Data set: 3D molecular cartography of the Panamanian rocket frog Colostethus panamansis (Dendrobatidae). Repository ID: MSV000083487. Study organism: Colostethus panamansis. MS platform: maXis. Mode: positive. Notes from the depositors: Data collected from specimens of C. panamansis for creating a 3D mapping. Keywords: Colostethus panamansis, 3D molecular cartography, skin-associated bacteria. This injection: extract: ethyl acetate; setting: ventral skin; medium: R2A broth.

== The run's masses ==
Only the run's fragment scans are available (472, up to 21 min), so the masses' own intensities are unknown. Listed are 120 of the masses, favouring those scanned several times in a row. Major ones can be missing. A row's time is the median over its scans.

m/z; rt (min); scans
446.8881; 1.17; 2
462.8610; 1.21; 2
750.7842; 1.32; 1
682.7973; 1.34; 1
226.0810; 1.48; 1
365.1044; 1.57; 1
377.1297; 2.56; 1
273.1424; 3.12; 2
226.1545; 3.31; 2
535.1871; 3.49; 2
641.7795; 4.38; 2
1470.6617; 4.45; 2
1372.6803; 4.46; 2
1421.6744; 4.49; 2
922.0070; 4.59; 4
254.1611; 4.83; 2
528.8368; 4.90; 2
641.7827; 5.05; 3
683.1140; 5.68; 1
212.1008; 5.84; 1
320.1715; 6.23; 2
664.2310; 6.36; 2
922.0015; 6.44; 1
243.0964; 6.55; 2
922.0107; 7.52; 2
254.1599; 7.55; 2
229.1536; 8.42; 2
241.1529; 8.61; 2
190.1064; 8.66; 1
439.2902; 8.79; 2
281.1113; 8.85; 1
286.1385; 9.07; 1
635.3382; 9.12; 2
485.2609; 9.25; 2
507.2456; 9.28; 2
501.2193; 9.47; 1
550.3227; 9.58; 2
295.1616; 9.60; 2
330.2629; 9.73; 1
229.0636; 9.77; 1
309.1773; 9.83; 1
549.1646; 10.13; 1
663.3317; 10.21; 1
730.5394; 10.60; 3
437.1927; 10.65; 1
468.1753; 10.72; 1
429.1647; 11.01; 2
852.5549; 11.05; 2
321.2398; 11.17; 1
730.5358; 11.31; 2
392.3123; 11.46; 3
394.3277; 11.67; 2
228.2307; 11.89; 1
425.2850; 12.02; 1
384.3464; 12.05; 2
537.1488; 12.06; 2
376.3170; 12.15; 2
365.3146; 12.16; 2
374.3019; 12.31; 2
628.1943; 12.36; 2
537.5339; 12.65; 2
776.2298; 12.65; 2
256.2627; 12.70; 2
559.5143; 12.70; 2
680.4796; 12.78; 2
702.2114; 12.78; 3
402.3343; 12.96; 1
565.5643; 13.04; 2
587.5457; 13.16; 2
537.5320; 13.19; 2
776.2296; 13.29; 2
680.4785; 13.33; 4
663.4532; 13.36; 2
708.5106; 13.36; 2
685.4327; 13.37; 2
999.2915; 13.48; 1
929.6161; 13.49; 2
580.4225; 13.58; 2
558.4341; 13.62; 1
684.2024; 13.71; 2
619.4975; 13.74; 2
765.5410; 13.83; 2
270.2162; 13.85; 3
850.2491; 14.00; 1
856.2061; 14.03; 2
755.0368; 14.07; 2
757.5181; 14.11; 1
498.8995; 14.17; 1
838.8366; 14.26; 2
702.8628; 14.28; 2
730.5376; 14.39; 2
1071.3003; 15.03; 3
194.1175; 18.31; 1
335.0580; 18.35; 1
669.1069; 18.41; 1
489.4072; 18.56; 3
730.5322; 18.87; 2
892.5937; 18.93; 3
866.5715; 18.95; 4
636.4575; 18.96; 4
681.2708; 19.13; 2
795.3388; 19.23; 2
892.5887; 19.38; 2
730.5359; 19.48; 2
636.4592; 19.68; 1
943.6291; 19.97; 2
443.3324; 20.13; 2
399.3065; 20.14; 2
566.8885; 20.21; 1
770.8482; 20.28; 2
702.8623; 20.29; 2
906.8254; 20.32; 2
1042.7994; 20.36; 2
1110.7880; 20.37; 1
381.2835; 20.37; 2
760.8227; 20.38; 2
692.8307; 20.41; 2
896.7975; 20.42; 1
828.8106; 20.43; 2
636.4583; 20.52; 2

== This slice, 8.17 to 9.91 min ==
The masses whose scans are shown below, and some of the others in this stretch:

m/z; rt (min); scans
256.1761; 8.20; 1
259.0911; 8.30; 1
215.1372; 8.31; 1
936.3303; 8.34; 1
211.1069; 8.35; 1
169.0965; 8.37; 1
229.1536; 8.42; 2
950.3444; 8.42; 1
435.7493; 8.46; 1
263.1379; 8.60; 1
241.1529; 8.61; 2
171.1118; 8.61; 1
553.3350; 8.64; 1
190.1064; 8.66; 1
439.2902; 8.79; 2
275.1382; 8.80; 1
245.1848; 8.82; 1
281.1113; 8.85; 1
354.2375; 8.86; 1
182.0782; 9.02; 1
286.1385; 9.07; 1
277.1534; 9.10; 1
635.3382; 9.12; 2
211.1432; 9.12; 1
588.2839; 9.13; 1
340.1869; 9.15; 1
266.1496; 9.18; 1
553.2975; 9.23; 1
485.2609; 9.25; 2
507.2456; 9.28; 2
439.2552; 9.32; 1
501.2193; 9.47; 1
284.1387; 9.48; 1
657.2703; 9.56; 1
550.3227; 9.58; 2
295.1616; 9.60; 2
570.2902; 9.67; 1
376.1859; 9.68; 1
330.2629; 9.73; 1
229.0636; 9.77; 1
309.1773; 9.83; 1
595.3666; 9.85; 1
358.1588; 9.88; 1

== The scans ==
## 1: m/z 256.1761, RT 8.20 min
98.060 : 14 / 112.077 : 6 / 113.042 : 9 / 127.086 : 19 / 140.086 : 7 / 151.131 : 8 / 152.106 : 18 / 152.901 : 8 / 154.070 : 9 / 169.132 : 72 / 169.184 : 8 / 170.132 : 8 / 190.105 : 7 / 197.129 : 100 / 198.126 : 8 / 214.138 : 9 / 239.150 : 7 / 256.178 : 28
Fragments: 197.129 C10H17N2O2+, 152.106 C9H14NO+, 127.086 C6H11N2O+, 98.060 C5H8NO+. C11H22N5O2+; most likely C11H21N5O2 as [M+H]+. No structure assigned. Confidence 0.93.
Chance of each structure for C11H21N5O2 [M+H]+:
- CC(C)C1NC(=O)C(CCCNC(=N)N)NC1=O (in silico): 15%
- CC1CC(C(N)=O)NC(=O)C1CCCN=C(N)N: 3%
- CC1CC(NC(=O)CCCCN=C(N)N)C(=O)N1: 3%
- not listed: 79%

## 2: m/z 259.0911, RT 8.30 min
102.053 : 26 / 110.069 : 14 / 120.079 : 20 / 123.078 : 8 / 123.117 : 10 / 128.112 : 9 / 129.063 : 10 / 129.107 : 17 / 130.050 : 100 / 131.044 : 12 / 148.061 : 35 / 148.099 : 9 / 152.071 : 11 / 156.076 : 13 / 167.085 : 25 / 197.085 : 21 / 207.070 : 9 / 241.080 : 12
The ion at 130.050 would be the monomer if this is a proton-bound dimer. Mass differences fit H2O to 241.080, C5H7NO3 to 130.050. By mass alone: 102.053 C4H8NO2+. Formula: undetermined. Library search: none.

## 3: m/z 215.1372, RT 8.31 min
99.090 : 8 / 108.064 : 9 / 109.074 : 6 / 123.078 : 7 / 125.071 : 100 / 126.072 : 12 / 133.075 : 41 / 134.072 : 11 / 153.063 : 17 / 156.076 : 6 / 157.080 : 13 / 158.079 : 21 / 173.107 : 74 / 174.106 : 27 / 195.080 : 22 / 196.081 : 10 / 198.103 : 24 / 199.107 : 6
By mass alone: 108.064 C3H10NO3+, 99.090 C5H11N2+. Formula: undetermined. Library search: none.

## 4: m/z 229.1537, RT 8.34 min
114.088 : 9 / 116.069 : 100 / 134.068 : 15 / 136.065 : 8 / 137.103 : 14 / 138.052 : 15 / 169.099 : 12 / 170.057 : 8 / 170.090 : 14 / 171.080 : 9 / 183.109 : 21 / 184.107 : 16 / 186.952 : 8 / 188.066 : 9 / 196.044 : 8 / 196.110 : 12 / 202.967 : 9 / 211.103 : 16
By mass alone: 116.069 C5H10NO2+. Formula: undetermined. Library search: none.

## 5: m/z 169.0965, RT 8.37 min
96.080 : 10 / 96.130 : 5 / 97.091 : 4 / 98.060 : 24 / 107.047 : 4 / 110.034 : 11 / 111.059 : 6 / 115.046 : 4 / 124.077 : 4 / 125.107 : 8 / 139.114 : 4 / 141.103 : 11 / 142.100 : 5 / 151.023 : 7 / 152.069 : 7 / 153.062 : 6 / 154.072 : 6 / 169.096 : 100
Mass differences fit NH3 to 152.069, CO2 to 125.107. Peaks explained: 152.069 C8H10NO2+, 141.103 C7H13N2O+, 125.107 C7H13N2+, 124.077 C7H10NO+, 98.060 C5H8NO+, 96.080 C6H10N+. C8H13N2O2+; most likely C8H12N2O2 as [M+H]+. No structure assigned.

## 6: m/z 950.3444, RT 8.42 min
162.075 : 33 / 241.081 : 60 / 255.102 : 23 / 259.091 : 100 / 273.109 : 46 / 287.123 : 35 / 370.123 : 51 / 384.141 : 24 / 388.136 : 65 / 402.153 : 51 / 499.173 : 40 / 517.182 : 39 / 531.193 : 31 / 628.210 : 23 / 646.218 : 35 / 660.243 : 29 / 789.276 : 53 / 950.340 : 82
Formula: undetermined. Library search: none.

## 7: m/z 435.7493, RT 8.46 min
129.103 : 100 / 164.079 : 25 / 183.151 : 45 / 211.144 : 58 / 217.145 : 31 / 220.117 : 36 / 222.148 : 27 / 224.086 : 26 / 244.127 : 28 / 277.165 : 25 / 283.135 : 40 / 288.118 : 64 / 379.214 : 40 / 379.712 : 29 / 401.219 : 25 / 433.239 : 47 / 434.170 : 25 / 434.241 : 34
Formula: undetermined. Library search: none.

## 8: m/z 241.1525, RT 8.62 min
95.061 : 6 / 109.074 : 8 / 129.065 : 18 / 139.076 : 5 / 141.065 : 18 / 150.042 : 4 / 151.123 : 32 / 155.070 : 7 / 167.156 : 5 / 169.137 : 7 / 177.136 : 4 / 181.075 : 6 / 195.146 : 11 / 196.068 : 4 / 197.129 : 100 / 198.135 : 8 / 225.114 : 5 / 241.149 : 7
Mass differences fit CH2O2 to 195.146. C12H21N2O3+; most likely C12H20N2O3 as [M+H]+. No structure assigned. A better scan would help confirm this. Confidence 0.71.

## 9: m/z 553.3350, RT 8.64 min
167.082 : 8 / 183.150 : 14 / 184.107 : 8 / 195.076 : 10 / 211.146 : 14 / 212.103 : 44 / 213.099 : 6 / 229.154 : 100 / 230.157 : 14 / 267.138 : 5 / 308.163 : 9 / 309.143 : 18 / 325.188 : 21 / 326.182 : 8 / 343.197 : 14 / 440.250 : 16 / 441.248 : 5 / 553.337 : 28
C26H45N6O7+; most likely C26H44N6O7 as [M+H]+. No structure assigned. Confidence 0.99.

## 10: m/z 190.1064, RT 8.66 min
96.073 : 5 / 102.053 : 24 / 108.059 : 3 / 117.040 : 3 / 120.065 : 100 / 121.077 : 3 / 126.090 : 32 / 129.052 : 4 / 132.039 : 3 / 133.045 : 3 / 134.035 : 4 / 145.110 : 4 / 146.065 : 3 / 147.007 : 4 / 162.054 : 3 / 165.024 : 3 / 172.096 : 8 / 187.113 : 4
Assigned product ions: 126.090 C7H12NO+, 120.065 C4H10NO3+. Ion formula C8H16NO4+; adduct and structure open. Confidence 1.00. Class: Carboxylic acids and derivatives.

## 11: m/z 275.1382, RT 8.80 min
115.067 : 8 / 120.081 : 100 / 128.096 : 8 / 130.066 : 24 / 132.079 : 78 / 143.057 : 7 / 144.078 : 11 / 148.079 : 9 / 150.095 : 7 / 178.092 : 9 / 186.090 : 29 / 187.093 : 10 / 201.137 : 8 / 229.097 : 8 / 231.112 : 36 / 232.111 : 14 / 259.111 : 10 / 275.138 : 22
Candidate ion formulas, none certain: C15H19N2O3+ 0.62. Top candidate: [M+H]+ of C15H18N2O3. Assuming C15H19N2O3+: assigned product ions: 259.111 C14H15N2O3+, 231.112 C13H15N2O2+, 186.090 C12H12NO+, 132.079 C9H10N+, 130.066 C9H8N+, 120.081 C8H10N+. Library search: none.

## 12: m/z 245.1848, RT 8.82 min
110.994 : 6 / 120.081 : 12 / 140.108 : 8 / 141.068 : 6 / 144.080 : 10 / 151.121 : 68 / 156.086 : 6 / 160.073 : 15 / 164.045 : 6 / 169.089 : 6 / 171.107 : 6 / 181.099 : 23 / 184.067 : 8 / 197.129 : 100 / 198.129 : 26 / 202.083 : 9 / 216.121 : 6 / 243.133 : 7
Candidate ion formulas, none certain: C12H25N2O3+ 0.16. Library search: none.

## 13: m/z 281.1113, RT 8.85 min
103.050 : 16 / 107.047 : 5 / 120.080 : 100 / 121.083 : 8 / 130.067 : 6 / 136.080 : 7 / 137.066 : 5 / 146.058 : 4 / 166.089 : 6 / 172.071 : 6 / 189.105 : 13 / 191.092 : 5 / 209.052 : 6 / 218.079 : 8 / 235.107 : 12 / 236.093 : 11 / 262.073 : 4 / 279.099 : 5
Mass differences fit CH2O2 to 235.107. Peaks explained: 235.107 C12H15N2O3+, 120.080 C8H10N+, 103.050 C3H7N2O2+. C13H17N2O5+; most likely C13H16N2O5 as [M+H]+. No structure assigned. Confidence 0.83. Class: Carboxylic acids and derivatives.

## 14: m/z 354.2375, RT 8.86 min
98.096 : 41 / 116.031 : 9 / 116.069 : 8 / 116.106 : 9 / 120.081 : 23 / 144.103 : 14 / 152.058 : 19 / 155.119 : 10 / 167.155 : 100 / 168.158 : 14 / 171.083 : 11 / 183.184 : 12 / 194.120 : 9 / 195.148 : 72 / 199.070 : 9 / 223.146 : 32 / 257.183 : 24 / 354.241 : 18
By mass alone: 116.069 C5H10NO2+, 98.096 C6H12N+. Candidate ion formulas, none certain: C18H32N3O4+ 0.13. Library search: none.

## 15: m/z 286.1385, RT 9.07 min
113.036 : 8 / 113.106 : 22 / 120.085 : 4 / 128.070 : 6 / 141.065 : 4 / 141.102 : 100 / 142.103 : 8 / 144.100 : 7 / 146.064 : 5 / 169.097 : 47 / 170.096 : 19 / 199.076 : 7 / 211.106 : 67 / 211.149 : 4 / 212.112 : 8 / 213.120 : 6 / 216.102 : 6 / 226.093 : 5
Mass differences fit C2H5NO2 to 211.106. By mass alone: 113.106 C6H13N2+. Formula: undetermined. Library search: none.

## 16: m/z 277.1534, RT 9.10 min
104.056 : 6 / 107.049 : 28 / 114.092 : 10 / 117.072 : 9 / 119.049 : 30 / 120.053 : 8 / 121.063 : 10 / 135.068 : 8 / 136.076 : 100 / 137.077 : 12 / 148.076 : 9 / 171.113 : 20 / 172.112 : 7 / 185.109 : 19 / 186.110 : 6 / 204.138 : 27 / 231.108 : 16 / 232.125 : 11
Peaks explained: 136.076 C8H10NO+, 119.049 C8H7O+. [M+H]+ of C15H20N2O3; probably Cyclo(Tyr-Leu), CC(C)CC1NC(=O)C(Cc2ccc(O)cc2)NC1=O or a near isomer. Confidence 0.71. Class: Carboxylic acids and derivatives.
Chance of each structure for C15H20N2O3 [M+H]+:
- Cyclo(Tyr-Leu), CC(C)CC1NC(=O)C(Cc2ccc(O)cc2)NC1=O: 28%
- CCC(C)C1NC(=O)C(Cc2ccc(O)cc2)NC1=O: 16%
- not listed: 56%

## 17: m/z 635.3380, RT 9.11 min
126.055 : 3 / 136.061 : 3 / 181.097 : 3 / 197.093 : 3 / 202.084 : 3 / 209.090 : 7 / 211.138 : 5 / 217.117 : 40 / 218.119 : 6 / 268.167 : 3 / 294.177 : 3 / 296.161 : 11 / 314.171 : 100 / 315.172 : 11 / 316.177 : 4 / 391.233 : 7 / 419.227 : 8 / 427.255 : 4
Peaks explained: 296.161 C14H22N3O4+, 211.138 C6H19N4O4+. C30H47N6O9+; most likely C30H46N6O9 as [M+H]+. No structure assigned. Confidence 0.90.
Chance of each structure for C30H46N6O9 [M+H]+:
- CC(C)CC(NC(=O)C1CCCN1C(=O)C1CCC(=O)N1)C(=O)N1CCCC1C(=O)N1CCCC1C(=O)NC(C(=O)O)C(C)O (in silico): 13%
- CCC(C)C(NC(=O)C1CCCN1C(=O)C1CCC(=O)N1)C(=O)N1CCCC1C(=O)N1CCCC1C(=O)NC(C(=O)O)C(C)O (in silico): 3%
- not listed: 84%

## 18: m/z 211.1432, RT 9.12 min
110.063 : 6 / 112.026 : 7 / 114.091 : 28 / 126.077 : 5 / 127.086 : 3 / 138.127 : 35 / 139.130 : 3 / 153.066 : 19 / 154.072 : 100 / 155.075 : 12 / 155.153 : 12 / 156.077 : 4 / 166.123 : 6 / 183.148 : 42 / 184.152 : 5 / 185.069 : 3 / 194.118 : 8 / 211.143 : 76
Fragments: 183.148 C10H19N2O+, 138.127 C9H16N+. Level 4: C11H19N2O2+.

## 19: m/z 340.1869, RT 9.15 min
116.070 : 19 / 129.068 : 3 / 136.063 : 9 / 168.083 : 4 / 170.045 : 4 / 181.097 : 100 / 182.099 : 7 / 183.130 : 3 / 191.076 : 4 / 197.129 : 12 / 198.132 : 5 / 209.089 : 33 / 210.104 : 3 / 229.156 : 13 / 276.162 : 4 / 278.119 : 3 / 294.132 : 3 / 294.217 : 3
Assigned product ions: 229.156 C11H21N2O3+, 197.129 C10H17N2O2+, 181.097 C9H13N2O2+, 116.070 C5H10NO2+. Ion formula probably C16H26N3O5+. Confidence 0.58.

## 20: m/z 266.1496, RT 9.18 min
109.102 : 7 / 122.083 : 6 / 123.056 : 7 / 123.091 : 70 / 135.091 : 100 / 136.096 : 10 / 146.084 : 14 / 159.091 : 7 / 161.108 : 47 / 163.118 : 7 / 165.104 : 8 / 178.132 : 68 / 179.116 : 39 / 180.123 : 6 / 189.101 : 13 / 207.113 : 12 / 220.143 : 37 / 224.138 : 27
Mass differences fit C2H2O to 224.138, CH2O2 to 220.143. Candidate ion formulas, none certain: C13H20N3O3+ 0.86. Top candidate: [M+H]+ of C13H19N3O3. Assuming C13H20N3O3+: peaks explained: 179.116 C10H15N2O+, 161.108 C10H13N2+, 135.091 C8H11N2+, 123.091 C7H11N2+. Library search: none.

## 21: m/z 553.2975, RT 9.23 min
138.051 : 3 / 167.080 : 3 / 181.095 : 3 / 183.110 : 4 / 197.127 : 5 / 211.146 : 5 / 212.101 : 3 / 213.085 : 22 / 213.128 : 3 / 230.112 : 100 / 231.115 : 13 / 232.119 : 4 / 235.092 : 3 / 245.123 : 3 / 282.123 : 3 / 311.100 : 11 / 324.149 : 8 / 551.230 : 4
Assigned ions: 324.149 C10H22N5O7+, 311.100 C12H15N4O6+. C25H41N6O8+; most likely C25H40N6O8 as [M+H]+. No structure assigned. Confidence 0.94.
Chance of each structure for C25H40N6O8 [M+H]+:
- CCC(C)C(NC(=O)C1CCC(=O)N1)C(=O)NC(C(=O)N1CCCC1C(=O)NC(CC(N)=O)C(=O)O)C(C)C (in silico): 10%
- not listed: 90%

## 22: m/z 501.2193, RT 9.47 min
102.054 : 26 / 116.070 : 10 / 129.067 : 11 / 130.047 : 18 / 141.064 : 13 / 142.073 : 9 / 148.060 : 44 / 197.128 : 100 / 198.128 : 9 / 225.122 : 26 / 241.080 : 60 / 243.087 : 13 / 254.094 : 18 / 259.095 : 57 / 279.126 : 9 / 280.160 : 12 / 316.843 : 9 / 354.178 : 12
Fragments: 225.122 C11H17N2O3+, 197.128 C10H17N2O2+, 148.060 C5H10NO4+, 141.064 C6H9N2O2+, 129.067 C5H9N2O2+, 102.054 C4H8NO2+. C21H33N4O10+; most likely C21H32N4O10 as [M+H]+. No structure assigned. Confidence 0.82.
Chance of each structure for C21H32N4O10 [M+H]+:
- CC(C)CC(NC(=O)C1CCC(=O)N1)C(=O)NC(CCC(=O)O)C(=O)NC(CCC(=O)O)C(=O)O (in silico): 8%
- CCC(C)C(NC(=O)C1CCC(=O)N1)C(=O)NC(CCC(=O)O)C(=O)NC(CCC(=O)O)C(=O)O (in silico): 7%
- not listed: 85%

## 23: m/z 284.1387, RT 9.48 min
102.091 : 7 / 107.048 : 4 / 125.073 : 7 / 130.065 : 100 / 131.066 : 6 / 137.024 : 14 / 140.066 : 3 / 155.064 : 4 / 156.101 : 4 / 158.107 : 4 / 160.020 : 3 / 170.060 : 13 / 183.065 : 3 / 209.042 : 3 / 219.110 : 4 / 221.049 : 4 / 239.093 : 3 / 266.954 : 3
Fragments: 170.060 C11H8NO+, 130.065 C9H8N+, 107.048 C7H7O+, 102.091 C5H12NO+. [M+H]+ of C16H17N3O2; a weak lead is cyclo(L-Trp-L-Pro), O=C1NC(Cc2c[nH]c3ccccc23)C(=O)N2CCCC12 or something close to it. Confidence 0.55.
Chance of each structure for C16H17N3O2 [M+H]+:
- cyclo(L-Trp-L-Pro), O=C1NC(Cc2c[nH]c3ccccc23)C(=O)N2CCCC12: 34%
- not listed: 66%

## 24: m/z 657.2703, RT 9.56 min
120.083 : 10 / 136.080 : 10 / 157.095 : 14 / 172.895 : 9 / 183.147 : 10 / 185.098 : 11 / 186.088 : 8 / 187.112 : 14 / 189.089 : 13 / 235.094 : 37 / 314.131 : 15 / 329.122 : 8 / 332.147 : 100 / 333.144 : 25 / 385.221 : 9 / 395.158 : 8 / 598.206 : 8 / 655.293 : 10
Formula: undetermined. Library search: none.

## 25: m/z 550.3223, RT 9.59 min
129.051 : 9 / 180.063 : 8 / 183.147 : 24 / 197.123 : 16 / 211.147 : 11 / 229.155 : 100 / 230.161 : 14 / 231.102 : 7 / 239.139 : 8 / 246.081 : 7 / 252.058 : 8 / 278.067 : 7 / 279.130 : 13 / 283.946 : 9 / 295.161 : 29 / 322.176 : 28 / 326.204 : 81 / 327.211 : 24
C27H44N5O7+; most likely C27H43N5O7 as [M+H]+. No structure assigned. A better scan would help confirm this. Confidence 0.84.

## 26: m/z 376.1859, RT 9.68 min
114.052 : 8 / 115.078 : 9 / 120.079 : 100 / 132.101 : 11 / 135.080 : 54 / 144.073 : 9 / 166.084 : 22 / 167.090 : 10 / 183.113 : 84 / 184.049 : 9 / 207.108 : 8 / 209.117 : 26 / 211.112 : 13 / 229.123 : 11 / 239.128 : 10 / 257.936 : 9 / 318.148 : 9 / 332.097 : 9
Peaks explained: 183.113 C9H15N2O2+, 120.079 C8H10N+. Ion formula probably C19H26N3O5+. Confidence 0.58.

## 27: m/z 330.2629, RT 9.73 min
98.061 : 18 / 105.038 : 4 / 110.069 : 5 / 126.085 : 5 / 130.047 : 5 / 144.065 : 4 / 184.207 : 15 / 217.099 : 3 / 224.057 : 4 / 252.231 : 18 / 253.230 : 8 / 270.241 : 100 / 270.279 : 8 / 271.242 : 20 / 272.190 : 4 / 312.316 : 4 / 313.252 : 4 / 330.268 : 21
Mass differences fit C2H4O2 to 270.241, C6H10O4 to 184.207. Assigned ions: 270.241 C16H32NO2+, 252.231 C16H30NO+, 98.061 C5H8NO+. C18H36NO4+; most likely C18H35NO4 as [M+H]+. No structure assigned. Confidence 0.76.

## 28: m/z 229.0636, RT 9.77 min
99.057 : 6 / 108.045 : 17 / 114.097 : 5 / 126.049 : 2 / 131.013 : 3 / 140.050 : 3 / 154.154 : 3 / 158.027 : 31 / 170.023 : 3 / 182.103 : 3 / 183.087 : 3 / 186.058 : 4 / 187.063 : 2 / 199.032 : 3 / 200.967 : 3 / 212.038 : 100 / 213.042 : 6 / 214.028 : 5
Mass differences fit NH3 to 212.038. Fragments: 212.038 C9H10NO3S+, 158.027 C6H8NO2S+. C9H13N2O3S+; most likely C9H12N2O3S as [M+H]+. No structure assigned. Confidence 0.89.

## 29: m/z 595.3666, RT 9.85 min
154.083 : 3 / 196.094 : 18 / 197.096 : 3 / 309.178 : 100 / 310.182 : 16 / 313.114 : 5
Ion formula probably C28H52N4NaO8+. Confidence 0.61.

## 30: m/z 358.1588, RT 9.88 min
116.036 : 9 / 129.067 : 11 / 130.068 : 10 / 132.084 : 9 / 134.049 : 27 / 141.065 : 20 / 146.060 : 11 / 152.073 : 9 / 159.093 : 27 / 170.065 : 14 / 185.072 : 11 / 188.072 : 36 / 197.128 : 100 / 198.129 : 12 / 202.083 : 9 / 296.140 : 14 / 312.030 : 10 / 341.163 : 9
Candidate ion formulas, none certain: C19H24N3O2S+ 0.47. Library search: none.

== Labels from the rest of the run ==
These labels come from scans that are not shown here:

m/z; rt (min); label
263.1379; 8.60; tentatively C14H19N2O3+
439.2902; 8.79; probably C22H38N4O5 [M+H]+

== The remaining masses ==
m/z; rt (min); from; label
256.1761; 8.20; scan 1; probably C11H21N5O2 [M+H]+
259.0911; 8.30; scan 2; unlabelled
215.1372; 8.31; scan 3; unlabelled
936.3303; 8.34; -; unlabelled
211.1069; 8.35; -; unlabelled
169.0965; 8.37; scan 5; probably C8H12N2O2 [M+H]+
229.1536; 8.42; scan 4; unlabelled
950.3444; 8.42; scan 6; unlabelled
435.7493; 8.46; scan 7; unlabelled
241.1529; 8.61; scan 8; probably C12H20N2O3 [M+H]+
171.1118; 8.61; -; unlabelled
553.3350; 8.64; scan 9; probably C26H44N6O7 [M+H]+
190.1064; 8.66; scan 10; C8H16NO4+
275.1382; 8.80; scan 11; unlabelled
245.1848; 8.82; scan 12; unlabelled
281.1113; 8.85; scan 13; probably C13H16N2O5 [M+H]+
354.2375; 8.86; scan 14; unlabelled
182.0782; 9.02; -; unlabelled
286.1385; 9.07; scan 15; unlabelled
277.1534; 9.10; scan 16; likely Cyclo(Tyr-Leu) or an isomer, C15H20N2O3 [M+H]+
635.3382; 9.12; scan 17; probably C30H46N6O9 [M+H]+
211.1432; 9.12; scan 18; C11H19N2O2+
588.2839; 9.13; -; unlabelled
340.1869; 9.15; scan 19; tentatively C16H26N3O5+
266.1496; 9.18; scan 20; unlabelled
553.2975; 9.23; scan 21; probably C25H40N6O8 [M+H]+
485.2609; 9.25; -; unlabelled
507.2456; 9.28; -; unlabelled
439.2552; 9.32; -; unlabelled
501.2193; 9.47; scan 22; probably C21H32N4O10 [M+H]+
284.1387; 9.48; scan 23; tentatively cyclo(L-Trp-L-Pro) or an isomer, C16H17N3O2 [M+H]+
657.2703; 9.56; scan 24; unlabelled
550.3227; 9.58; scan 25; probably C27H43N5O7 [M+H]+
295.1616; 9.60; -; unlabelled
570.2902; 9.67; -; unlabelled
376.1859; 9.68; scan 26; tentatively C19H26N3O5+
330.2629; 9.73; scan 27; probably C18H35NO4 [M+H]+
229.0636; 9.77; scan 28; probably C9H12N2O3S [M+H]+
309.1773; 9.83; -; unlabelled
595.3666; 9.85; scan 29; tentatively C28H52N4NaO8+
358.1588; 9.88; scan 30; unlabelled